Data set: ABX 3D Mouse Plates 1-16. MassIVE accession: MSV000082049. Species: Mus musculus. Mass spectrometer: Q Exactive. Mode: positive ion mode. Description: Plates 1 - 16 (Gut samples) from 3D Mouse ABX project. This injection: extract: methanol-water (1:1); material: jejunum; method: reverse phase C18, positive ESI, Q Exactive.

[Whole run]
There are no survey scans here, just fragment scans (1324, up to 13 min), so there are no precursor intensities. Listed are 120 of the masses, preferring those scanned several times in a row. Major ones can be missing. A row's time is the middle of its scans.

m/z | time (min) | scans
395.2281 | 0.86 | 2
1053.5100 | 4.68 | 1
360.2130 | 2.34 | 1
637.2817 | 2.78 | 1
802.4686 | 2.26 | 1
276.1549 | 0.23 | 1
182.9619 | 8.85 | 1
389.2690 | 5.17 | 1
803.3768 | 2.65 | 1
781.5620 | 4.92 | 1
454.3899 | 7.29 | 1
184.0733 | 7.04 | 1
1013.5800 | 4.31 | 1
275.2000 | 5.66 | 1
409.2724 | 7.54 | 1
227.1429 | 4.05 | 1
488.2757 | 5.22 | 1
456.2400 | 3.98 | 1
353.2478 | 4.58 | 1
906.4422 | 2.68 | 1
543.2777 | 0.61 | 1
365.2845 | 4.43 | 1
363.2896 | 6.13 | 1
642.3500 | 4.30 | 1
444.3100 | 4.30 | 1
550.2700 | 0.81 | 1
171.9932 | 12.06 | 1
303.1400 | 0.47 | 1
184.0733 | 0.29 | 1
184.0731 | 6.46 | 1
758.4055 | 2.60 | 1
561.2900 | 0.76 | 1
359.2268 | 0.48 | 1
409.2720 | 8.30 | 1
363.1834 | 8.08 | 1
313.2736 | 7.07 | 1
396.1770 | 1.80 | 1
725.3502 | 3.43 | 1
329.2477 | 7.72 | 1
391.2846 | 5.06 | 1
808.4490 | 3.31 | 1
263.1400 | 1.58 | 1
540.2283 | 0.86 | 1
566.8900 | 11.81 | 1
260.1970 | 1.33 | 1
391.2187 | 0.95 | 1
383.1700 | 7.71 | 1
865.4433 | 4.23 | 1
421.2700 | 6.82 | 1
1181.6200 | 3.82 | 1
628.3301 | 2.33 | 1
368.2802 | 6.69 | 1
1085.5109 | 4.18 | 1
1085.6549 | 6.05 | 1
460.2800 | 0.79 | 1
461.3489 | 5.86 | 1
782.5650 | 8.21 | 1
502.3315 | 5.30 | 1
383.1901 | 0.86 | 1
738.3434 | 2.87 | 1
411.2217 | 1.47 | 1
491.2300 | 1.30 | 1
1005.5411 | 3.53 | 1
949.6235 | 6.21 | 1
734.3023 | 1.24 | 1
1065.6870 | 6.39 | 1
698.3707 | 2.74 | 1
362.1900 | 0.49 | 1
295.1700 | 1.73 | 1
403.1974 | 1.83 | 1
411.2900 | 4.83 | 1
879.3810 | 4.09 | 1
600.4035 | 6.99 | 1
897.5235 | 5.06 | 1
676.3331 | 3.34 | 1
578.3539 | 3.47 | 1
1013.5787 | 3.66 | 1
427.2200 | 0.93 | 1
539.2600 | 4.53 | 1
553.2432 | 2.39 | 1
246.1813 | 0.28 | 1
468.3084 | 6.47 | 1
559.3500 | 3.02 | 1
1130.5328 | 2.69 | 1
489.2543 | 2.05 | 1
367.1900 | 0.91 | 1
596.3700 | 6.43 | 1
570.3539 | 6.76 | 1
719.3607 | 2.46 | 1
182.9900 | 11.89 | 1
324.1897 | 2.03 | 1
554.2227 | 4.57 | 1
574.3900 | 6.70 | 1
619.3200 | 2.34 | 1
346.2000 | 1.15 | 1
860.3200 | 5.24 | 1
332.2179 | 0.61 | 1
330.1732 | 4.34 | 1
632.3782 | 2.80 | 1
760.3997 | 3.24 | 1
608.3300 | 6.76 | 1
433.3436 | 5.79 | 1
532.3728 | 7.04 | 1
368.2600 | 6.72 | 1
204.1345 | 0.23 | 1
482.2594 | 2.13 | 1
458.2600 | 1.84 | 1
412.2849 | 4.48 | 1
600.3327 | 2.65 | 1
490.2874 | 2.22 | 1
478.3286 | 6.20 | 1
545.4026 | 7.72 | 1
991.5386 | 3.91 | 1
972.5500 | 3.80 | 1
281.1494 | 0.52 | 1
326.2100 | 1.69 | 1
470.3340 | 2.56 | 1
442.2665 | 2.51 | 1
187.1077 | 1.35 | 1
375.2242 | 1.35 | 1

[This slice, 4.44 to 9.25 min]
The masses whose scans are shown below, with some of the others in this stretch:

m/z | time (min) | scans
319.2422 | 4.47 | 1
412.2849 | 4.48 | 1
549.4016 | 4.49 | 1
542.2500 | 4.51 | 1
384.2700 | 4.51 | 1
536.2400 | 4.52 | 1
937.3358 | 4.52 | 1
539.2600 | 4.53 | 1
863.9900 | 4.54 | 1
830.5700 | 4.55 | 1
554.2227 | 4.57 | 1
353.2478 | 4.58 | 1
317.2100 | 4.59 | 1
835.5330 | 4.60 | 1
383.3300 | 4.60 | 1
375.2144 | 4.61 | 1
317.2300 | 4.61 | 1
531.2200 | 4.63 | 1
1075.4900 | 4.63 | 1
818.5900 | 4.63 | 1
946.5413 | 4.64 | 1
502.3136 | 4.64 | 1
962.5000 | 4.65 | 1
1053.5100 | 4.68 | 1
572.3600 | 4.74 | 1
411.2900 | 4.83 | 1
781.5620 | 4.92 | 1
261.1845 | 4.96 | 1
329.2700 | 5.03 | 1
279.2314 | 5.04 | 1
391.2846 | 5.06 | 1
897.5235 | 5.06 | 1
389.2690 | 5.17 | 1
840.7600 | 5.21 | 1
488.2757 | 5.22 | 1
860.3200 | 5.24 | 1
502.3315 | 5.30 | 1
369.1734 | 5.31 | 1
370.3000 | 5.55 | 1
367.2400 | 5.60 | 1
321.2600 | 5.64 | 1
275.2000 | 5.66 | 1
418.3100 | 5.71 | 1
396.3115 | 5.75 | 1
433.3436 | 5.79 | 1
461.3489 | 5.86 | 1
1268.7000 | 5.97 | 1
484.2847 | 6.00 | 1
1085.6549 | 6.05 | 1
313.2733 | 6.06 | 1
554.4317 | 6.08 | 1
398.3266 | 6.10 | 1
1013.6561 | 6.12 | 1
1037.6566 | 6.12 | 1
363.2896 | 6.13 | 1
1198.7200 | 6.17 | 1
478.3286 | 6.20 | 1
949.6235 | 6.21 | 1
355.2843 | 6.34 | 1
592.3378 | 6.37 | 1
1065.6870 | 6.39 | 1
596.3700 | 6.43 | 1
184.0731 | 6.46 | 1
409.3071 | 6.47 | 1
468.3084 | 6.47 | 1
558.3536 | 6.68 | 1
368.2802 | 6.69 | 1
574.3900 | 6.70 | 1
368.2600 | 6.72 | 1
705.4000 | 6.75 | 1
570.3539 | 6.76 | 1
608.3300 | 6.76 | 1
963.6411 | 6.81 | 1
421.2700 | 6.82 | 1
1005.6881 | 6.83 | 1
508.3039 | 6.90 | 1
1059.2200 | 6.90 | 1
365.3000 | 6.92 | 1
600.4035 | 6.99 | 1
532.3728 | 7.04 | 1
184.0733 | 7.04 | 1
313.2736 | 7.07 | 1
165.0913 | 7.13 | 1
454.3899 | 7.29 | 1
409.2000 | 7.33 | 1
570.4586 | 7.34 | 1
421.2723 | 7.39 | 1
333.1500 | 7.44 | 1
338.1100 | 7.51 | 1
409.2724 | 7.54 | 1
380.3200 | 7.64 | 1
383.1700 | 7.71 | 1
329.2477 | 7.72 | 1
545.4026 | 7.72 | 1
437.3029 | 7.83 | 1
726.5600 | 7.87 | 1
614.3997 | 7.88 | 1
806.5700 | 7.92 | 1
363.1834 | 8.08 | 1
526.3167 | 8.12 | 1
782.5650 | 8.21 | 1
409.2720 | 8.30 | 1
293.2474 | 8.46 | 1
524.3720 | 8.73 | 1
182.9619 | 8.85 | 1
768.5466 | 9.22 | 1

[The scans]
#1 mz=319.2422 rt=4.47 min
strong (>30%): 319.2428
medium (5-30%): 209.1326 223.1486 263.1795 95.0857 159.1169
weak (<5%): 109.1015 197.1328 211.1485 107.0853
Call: Tentative composition C24H31+. This scan alone may not settle the call.
Peak assignments:
m/z 95.0857 C7H11+
m/z 107.0853 C8H11+
m/z 109.1015 C8H13+
m/z 159.1169 C12H15+ (C12H16 lost)
m/z 197.1328 C15H17+ (C9H14 lost)
m/z 209.1326 C16H17+ (C8H14 lost)
m/z 211.1485 C16H19+ (C8H12 lost)
m/z 223.1486 C17H19+ (C7H12 lost)
m/z 263.1795 C20H23+ (C4H8 lost)
m/z 319.2428 precursor

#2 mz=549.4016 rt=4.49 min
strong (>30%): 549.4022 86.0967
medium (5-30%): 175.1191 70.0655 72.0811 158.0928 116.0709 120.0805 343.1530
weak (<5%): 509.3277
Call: Tentative composition C30H53N4O5+.
Peak assignments:
m/z 70.0655 C4H8N+
m/z 72.0811 C4H10N+
m/z 86.0967 C5H12N+
m/z 116.0709 C5H10NO2+
m/z 120.0805 C8H10N+
m/z 158.0928 C6H12N3O2+
m/z 175.1191 C6H15N4O2+
m/z 549.4022 precursor
Structure candidates for C30H52N4O5 [M+H]+, most likely first:
Arg-HDCA, CC(CCC(=O)NC(CCCNC(=N)N)C(=O)O)C1CCC2C3CC(O)C4CC(O)CCC4(C)C3CCC12C (in silico) (7%)
Arg-DCA, CC(CCC(=O)NC(CCCNC(=N)N)C(=O)O)C1CCC2C3CCC4CC(O)CCC4(C)C3CC(O)C12C (6%)
something else (87%)

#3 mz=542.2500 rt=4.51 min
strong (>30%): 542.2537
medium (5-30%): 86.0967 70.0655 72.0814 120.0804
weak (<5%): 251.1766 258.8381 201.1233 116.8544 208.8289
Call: By mass alone: 120.0804 C8H10N+, 86.0967 C5H12N+, 72.0814 C4H10N+, 70.0655 C4H8N+. Often a marker: 120.0804 (phenylalanine immonium), 86.0967 (leucine or isoleucine immonium), 70.0655 (proline immonium); isomers are possible. Tentative formulas, best first: C28H36N3O8+ 0.36.

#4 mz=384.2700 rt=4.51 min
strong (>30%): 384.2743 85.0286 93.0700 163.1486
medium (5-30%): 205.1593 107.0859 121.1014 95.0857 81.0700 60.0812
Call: By mass alone: 163.1486 C12H19+, 121.1014 C9H13+, 107.0859 C8H11+, 95.0857 C7H11+, 93.0700 C7H9+, 85.0286 C4H5O2+, 81.0700 C6H9+, 60.0812 C3H10N+. Often a marker: 85.0286 (the acylcarnitine marker); isomers are possible.

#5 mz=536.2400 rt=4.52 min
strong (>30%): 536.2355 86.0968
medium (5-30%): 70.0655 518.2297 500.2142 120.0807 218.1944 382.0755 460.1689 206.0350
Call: Neutral losses: H2O to 518.2297. By mass alone: 120.0807 C8H10N+, 86.0968 C5H12N+, 70.0655 C4H8N+. Often a marker: 120.0807 (phenylalanine immonium), 86.0968 (leucine or isoleucine immonium), 70.0655 (proline immonium); isomers are possible.

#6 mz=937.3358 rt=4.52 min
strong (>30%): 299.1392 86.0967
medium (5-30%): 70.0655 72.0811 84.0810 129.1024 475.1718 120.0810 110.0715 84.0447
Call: Ion C45H53N4O18+, likely [M+H]+ of C45H52N4O18; structure open.
Peak assignments:
m/z 70.0655 C4H8N+
m/z 72.0811 C4H10N+
m/z 84.0447 C4H6NO+
m/z 84.0810 C5H10N+
m/z 86.0967 C5H12N+
m/z 110.0715 C5H8N3+
m/z 120.0810 C8H10N+
m/z 299.1392 C17H19N2O3+
m/z 475.1718 C23H27N2O9+
Structure candidates for C45H52N4O18 [M+H]+, most likely first:
Bilirubin diglucuronide, C=CC1=C(C)C(=Cc2[nH]c(Cc3[nH]c(C=C4NC(=O)C(C)=C4C=C)c(C)c3CCC(=O)OC3OC(C(=O)O)C(O)C(O)C3O)c(CCC(=O)OC3OC(C(=O)O)C(O)C(O)C3O)c2C)NC1=O (27%)
something else (73%)

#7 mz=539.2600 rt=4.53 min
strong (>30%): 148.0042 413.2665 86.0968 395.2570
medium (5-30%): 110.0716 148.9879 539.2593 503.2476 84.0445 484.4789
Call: By mass alone: 110.0716 C5H8N3+, 86.0968 C5H12N+, 84.0445 C4H6NO+. Often a marker: 110.0716 (histidine immonium), 86.0968 (leucine or isoleucine immonium); isomers are possible.

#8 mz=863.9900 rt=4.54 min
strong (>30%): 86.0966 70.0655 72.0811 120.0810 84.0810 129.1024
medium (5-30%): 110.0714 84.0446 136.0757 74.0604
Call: By mass alone: 136.0757 C8H10NO+, 120.0810 C8H10N+, 110.0714 C5H8N3+, 86.0966 C5H12N+, 84.0810 C5H10N+, 84.0446 C4H6NO+, 74.0604 C3H8NO+, 72.0811 C4H10N+, 70.0655 C4H8N+. Often a marker: 136.0757 (tyrosine immonium), 120.0810 (phenylalanine immonium), 110.0714 (histidine immonium); isomers are possible.

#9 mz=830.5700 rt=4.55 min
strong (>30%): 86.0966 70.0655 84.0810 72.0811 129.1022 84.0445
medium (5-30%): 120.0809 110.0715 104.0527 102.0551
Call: By mass alone: 120.0809 C8H10N+, 110.0715 C5H8N3+, 102.0551 C4H8NO2+, 86.0966 C5H12N+, 84.0810 C5H10N+, 84.0445 C4H6NO+, 72.0811 C4H10N+, 70.0655 C4H8N+. Often a marker: 120.0809 (phenylalanine immonium), 110.0715 (histidine immonium), 86.0966 (leucine or isoleucine immonium); isomers are possible.

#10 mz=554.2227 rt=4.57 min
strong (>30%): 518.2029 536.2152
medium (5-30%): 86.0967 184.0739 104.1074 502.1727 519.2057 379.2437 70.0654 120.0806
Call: Neutral losses: 2 H2O to 518.2029. By mass alone: 120.0806 C8H10N+, 104.1074 C5H14NO+, 86.0967 C5H12N+, 70.0654 C4H8N+. Often a marker: 104.1074 (choline); isomers are possible.

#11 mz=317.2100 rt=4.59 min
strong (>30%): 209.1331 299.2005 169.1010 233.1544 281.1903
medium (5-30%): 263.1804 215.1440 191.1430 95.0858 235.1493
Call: Tentative composition C20H29O3+.
Peak assignments:
m/z 95.0858 C7H11+
m/z 169.1010 C13H13+ (C7H16O3 lost)
m/z 191.1430 C13H19O+ (C7H10O2 lost)
m/z 215.1440 C15H19O+ (C5H10O2 lost)
m/z 233.1544 C15H21O2+ (C5H8O lost)
m/z 235.1493 C18H19+
m/z 263.1804 C20H23+ (3 H2O lost)
m/z 281.1903 C20H25O+ (2 H2O lost)
m/z 299.2005 C20H27O2+ (H2O lost)

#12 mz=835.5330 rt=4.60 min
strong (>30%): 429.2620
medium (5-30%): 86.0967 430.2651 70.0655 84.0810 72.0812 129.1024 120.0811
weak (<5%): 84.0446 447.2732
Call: By mass alone: 120.0811 C8H10N+, 86.0967 C5H12N+, 84.0810 C5H10N+, 72.0812 C4H10N+, 70.0655 C4H8N+.

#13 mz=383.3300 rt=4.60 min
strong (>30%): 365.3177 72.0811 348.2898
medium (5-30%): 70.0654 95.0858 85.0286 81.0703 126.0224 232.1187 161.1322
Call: By mass alone: 161.1322 C12H17+, 95.0858 C7H11+, 85.0286 C4H5O2+, 81.0703 C6H9+, 72.0811 C4H10N+, 70.0654 C4H8N+. Often a marker: 70.0654 (proline immonium); isomers are possible.

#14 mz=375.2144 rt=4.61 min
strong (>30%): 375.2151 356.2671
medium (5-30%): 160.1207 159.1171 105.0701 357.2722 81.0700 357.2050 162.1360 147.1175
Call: Neutral losses: H2O to 357.2050. By mass alone: 159.1171 C12H15+, 147.1175 C11H15+, 105.0701 C8H9+, 81.0700 C6H9+.

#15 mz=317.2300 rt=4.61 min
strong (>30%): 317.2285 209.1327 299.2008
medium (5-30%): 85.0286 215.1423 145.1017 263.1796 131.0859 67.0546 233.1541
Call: By mass alone: 145.1017 C11H13+, 131.0859 C10H11+, 85.0286 C4H5O2+, 67.0546 C5H7+.

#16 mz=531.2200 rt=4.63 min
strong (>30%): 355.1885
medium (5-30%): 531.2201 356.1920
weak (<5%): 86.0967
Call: Ion C26H36NaO10+, likely [M+Na]+ of C26H36O10; structure open.
Peak assignments:
m/z 355.1885 C20H28NaO4+ (C6H8O6 lost)
m/z 531.2201 precursor

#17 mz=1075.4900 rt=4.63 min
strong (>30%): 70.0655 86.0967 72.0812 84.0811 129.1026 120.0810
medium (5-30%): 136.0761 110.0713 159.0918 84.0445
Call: By mass alone: 159.0918 C10H11N2+, 136.0761 C8H10NO+, 120.0810 C8H10N+, 110.0713 C5H8N3+, 86.0967 C5H12N+, 84.0811 C5H10N+, 84.0445 C4H6NO+, 72.0812 C4H10N+, 70.0655 C4H8N+. Often a marker: 136.0761 (tyrosine immonium), 120.0810 (phenylalanine immonium), 110.0713 (histidine immonium); isomers are possible.

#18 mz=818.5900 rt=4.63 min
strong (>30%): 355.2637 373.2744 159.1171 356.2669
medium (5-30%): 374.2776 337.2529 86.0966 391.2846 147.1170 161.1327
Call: By mass alone: 161.1327 C12H17+, 159.1171 C12H15+, 147.1170 C11H15+, 86.0966 C5H12N+.

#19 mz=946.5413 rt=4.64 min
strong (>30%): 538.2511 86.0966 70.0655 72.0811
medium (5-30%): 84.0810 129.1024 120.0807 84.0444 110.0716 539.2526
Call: By mass alone: 120.0807 C8H10N+, 110.0716 C5H8N3+, 86.0966 C5H12N+, 84.0810 C5H10N+, 84.0444 C4H6NO+, 72.0811 C4H10N+, 70.0655 C4H8N+. Often a marker: 120.0807 (phenylalanine immonium), 110.0716 (histidine immonium), 86.0966 (leucine or isoleucine immonium); isomers are possible.

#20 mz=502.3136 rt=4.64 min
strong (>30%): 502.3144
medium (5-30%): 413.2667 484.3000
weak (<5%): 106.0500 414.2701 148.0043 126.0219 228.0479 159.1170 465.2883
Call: Likely Ala-CA, CC(NC(=O)CCC(C)C1CCC2C3C(O)CC4CC(O)CCC4(C)C3CC(O)C12C)C(=O)O or a close isomer (C27H45NO6, [M+Na]+). Likely class: Steroids and steroid derivatives.
Peak assignments:
m/z 106.0500 C3H8NO3+
m/z 159.1170 C12H15+
m/z 228.0479 C7H11NNaO6+
m/z 413.2667 C24H38NaO4+ (C3H7NO2 lost)
m/z 502.3144 precursor
Structure candidates for C27H45NO6 [M+Na]+, most likely first:
Ala-CA, CC(NC(=O)CCC(C)C1CCC2C3C(O)CC4CC(O)CCC4(C)C3CC(O)C12C)C(=O)O (10%)
something else (90%)

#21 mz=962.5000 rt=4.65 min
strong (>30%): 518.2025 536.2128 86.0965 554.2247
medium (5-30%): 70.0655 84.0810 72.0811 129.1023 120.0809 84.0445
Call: By mass alone: 120.0809 C8H10N+, 86.0965 C5H12N+, 84.0810 C5H10N+, 84.0445 C4H6NO+, 72.0811 C4H10N+, 70.0655 C4H8N+. Often a marker: 120.0809 (phenylalanine immonium), 86.0965 (leucine or isoleucine immonium), 84.0810 (lysine or pipecolate immonium); isomers are possible.

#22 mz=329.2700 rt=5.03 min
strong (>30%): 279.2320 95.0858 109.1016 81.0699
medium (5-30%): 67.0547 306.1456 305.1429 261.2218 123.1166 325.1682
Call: Ion C19H37O4+, likely [M+H]+ of C19H36O4; structure open.
Peak assignments:
m/z 67.0547 C5H7+
m/z 81.0699 C6H9+
m/z 95.0858 C7H11+
m/z 109.1016 C8H13+
m/z 123.1166 C9H15+
m/z 261.2218 C18H29O+
m/z 279.2320 C18H31O2+

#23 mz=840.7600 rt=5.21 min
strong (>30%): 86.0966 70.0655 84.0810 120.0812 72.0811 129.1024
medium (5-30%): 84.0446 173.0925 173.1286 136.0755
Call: By mass alone: 173.1286 C8H17N2O2+, 173.0925 C7H13N2O3+, 136.0755 C8H10NO+, 120.0812 C8H10N+, 86.0966 C5H12N+, 84.0810 C5H10N+, 84.0446 C4H6NO+, 72.0811 C4H10N+, 70.0655 C4H8N+. Often a marker: 136.0755 (tyrosine immonium), 120.0812 (phenylalanine immonium), 86.0966 (leucine or isoleucine immonium); isomers are possible.

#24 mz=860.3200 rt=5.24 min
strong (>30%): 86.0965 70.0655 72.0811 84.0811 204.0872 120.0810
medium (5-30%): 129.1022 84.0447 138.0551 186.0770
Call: By mass alone: 138.0551 C7H8NO2+, 120.0810 C8H10N+, 86.0965 C5H12N+, 84.0811 C5H10N+, 84.0447 C4H6NO+, 72.0811 C4H10N+, 70.0655 C4H8N+. Often a marker: 120.0810 (phenylalanine immonium), 86.0965 (leucine or isoleucine immonium), 84.0811 (lysine or pipecolate immonium); isomers are possible.

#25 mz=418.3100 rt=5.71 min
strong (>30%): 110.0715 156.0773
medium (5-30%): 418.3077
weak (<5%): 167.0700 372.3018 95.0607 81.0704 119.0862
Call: By mass alone: 156.0773 C6H10N3O2+, 110.0715 C5H8N3+. Often a marker: 110.0715 (histidine immonium); isomers are possible. Tentative formulas, best first: C21H44N3O3S+ 0.15.

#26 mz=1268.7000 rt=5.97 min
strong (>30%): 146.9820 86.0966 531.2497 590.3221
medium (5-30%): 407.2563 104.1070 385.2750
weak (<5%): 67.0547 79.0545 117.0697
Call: By mass alone: 104.1070 C5H14NO+, 86.0966 C5H12N+. Often a marker: 86.0966 (leucine or isoleucine immonium); isomers are possible.

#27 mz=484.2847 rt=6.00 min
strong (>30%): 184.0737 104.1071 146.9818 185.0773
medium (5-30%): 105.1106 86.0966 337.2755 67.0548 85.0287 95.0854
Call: By mass alone: 104.1071 C5H14NO+, 95.0854 C7H11+, 86.0966 C5H12N+, 85.0287 C4H5O2+, 67.0548 C5H7+. Often a marker: 104.1071 (choline); isomers are possible.

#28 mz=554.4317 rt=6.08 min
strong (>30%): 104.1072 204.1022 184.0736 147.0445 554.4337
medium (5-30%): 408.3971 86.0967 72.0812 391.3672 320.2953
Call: By mass alone: 104.1072 C5H14NO+, 86.0967 C5H12N+, 72.0812 C4H10N+. Often a marker: 104.1072 (choline); isomers are possible.

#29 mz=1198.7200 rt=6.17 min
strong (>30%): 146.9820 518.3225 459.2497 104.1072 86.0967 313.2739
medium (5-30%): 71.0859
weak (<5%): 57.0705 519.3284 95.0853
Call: By mass alone: 104.1072 C5H14NO+, 86.0967 C5H12N+, 71.0859 C5H11+. Often a marker: 104.1072 (choline), 86.0967 (leucine or isoleucine immonium); isomers are possible.

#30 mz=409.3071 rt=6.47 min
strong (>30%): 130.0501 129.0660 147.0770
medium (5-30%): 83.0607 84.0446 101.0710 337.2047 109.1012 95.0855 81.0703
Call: A weak lead: FA 18:2 amide of glutamine, C23H40N2O4, [M+H]+.
Peak assignments:
m/z 81.0703 C6H9+
m/z 83.0607 C4H7N2+
m/z 84.0446 C4H6NO+
m/z 95.0855 C7H11+
m/z 101.0710 C4H9N2O+
m/z 109.1012 C8H13+
m/z 129.0660 C5H9N2O2+
m/z 130.0501 C5H8NO3+
m/z 147.0770 C5H11N2O3+

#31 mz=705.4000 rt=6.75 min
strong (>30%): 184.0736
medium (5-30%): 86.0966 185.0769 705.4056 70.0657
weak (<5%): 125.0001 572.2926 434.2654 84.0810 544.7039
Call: By mass alone: 86.0966 C5H12N+, 70.0657 C4H8N+.

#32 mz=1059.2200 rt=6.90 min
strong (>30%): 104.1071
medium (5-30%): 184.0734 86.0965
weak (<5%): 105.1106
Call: By mass alone: 104.1071 C5H14NO+, 86.0965 C5H12N+. Often a marker: 104.1071 (choline); isomers are possible.

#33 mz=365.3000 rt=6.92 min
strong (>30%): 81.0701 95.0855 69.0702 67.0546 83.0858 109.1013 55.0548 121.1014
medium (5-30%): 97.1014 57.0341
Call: By mass alone: 121.1014 C9H13+, 109.1013 C8H13+, 97.1014 C7H13+, 95.0855 C7H11+, 83.0858 C6H11+, 81.0701 C6H9+, 69.0702 C5H9+, 67.0546 C5H7+, 57.0341 C3H5O+, 55.0548 C4H7+. Tentative formulas, best first: C18H41N2O5+ 0.09.

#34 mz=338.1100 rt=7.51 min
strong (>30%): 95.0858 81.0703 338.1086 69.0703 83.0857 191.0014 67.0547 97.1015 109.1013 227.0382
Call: By mass alone: 109.1013 C8H13+, 97.1015 C7H13+, 95.0858 C7H11+, 83.0857 C6H11+, 81.0703 C6H9+, 69.0703 C5H9+, 67.0547 C5H7+. Tentative formulas, best first: C13H24NO5S2+ 0.23.

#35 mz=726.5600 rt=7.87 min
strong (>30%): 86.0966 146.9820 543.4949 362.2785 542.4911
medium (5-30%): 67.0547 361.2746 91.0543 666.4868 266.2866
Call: By mass alone: 91.0543 C7H7+, 86.0966 C5H12N+, 67.0547 C5H7+. Often a marker: 86.0966 (leucine or isoleucine immonium); isomers are possible.

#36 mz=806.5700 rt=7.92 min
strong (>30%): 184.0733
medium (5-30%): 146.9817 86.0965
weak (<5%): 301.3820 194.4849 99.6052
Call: [M+H]+ of PC 38:6, C46H80NO8P.
Peak assignments:
m/z 86.0965 C5H12N+
m/z 184.0733 C5H15NO4P+

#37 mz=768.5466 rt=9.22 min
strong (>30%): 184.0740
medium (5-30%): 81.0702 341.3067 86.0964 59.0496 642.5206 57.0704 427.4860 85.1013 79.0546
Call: By mass alone: 86.0964 C5H12N+, 85.1013 C6H13+, 81.0702 C6H9+, 79.0546 C6H7+, 59.0496 C3H7O+, 57.0704 C4H9+.

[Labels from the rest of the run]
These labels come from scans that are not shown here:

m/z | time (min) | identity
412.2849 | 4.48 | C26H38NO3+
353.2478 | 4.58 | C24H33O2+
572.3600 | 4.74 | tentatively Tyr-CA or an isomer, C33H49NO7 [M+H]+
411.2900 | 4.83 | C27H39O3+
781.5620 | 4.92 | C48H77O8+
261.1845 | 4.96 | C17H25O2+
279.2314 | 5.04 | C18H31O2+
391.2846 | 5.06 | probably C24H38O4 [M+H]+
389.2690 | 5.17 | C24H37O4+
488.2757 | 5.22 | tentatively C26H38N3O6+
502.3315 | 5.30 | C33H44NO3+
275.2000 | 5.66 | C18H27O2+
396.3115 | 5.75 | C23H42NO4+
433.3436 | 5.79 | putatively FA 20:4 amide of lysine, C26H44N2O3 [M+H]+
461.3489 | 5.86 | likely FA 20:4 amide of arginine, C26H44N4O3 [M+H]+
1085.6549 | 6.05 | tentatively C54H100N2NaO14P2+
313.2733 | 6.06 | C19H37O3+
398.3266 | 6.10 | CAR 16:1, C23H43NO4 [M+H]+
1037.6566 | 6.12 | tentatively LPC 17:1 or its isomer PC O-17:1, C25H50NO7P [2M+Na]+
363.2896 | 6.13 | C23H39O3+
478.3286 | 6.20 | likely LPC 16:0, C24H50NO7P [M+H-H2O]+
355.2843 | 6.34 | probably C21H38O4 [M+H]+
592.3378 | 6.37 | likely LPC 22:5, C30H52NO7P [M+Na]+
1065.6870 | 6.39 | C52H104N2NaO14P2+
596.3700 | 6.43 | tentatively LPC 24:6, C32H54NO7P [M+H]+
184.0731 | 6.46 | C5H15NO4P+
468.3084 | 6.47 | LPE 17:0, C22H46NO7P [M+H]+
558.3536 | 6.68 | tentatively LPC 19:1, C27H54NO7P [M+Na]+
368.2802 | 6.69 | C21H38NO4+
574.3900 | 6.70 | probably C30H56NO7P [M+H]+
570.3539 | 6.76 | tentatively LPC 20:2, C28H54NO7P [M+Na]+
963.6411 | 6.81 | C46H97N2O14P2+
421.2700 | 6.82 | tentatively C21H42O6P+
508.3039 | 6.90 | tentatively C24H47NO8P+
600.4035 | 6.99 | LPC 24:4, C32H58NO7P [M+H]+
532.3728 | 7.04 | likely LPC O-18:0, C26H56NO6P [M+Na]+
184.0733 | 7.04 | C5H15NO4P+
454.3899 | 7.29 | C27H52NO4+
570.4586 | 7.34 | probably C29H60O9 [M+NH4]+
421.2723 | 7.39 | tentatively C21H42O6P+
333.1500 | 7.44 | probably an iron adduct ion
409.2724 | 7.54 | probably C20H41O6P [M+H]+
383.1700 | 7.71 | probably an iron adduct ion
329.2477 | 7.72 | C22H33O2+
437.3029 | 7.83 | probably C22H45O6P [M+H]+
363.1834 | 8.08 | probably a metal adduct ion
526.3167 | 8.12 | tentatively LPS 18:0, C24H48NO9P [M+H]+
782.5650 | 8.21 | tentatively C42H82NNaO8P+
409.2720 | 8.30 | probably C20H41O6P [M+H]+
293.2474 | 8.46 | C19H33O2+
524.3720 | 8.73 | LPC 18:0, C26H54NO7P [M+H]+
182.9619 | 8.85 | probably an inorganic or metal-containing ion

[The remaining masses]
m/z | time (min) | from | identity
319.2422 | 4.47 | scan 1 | tentatively C24H31+
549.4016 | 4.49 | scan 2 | tentatively C30H53N4O5+
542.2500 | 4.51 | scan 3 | unlabelled
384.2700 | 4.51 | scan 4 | unlabelled
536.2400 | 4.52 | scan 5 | unlabelled
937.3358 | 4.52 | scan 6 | probably C45H52N4O18 [M+H]+
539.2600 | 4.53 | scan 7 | unlabelled
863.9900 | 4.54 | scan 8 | unlabelled
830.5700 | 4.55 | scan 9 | unlabelled
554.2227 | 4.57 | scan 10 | unlabelled
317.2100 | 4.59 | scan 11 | tentatively C20H29O3+
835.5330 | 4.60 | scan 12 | unlabelled
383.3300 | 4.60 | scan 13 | unlabelled
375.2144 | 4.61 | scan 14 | unlabelled
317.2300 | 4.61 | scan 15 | unlabelled
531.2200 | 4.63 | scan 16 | probably C26H36O10 [M+Na]+
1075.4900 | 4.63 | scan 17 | unlabelled
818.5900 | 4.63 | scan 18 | unlabelled
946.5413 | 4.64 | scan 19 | unlabelled
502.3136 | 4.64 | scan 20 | likely Ala-CA or an isomer, C27H45NO6 [M+Na]+
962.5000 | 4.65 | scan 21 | unlabelled
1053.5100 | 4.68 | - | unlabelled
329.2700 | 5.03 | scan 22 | probably C19H36O4 [M+H]+
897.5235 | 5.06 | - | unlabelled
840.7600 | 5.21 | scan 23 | unlabelled
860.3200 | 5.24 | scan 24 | unlabelled
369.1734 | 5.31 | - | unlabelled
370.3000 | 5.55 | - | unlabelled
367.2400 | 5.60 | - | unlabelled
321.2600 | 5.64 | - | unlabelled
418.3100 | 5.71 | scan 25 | unlabelled
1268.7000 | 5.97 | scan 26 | unlabelled
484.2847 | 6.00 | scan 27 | unlabelled
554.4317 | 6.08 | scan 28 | unlabelled
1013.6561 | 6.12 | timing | probably [2M+Na]+ of the molecule that gives 478.3286 (likely LPC 16:0)
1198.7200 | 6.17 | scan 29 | unlabelled
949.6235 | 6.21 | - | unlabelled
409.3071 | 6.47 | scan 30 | tentatively FA 18:2 amide of glutamine, C23H40N2O4 [M+H]+
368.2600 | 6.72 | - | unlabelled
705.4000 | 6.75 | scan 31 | unlabelled
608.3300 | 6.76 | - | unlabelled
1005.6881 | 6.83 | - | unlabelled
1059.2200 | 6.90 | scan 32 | unlabelled
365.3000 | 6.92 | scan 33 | unlabelled
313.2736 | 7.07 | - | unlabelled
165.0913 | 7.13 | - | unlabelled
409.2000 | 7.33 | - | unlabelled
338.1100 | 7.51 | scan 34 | unlabelled
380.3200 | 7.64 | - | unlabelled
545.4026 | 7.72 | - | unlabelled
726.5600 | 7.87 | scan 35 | unlabelled
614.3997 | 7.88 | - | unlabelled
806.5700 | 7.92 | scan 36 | PC 38:6, C46H80NO8P [M+H]+
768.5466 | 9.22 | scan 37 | unlabelled

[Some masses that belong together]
- At 6.20 min, 2 masses probably come from one molecule, likely LPC 16:0 (C24H50NO7P): 478.3286 [M+H-H2O]+ and 1013.6561 [2M+Na]+.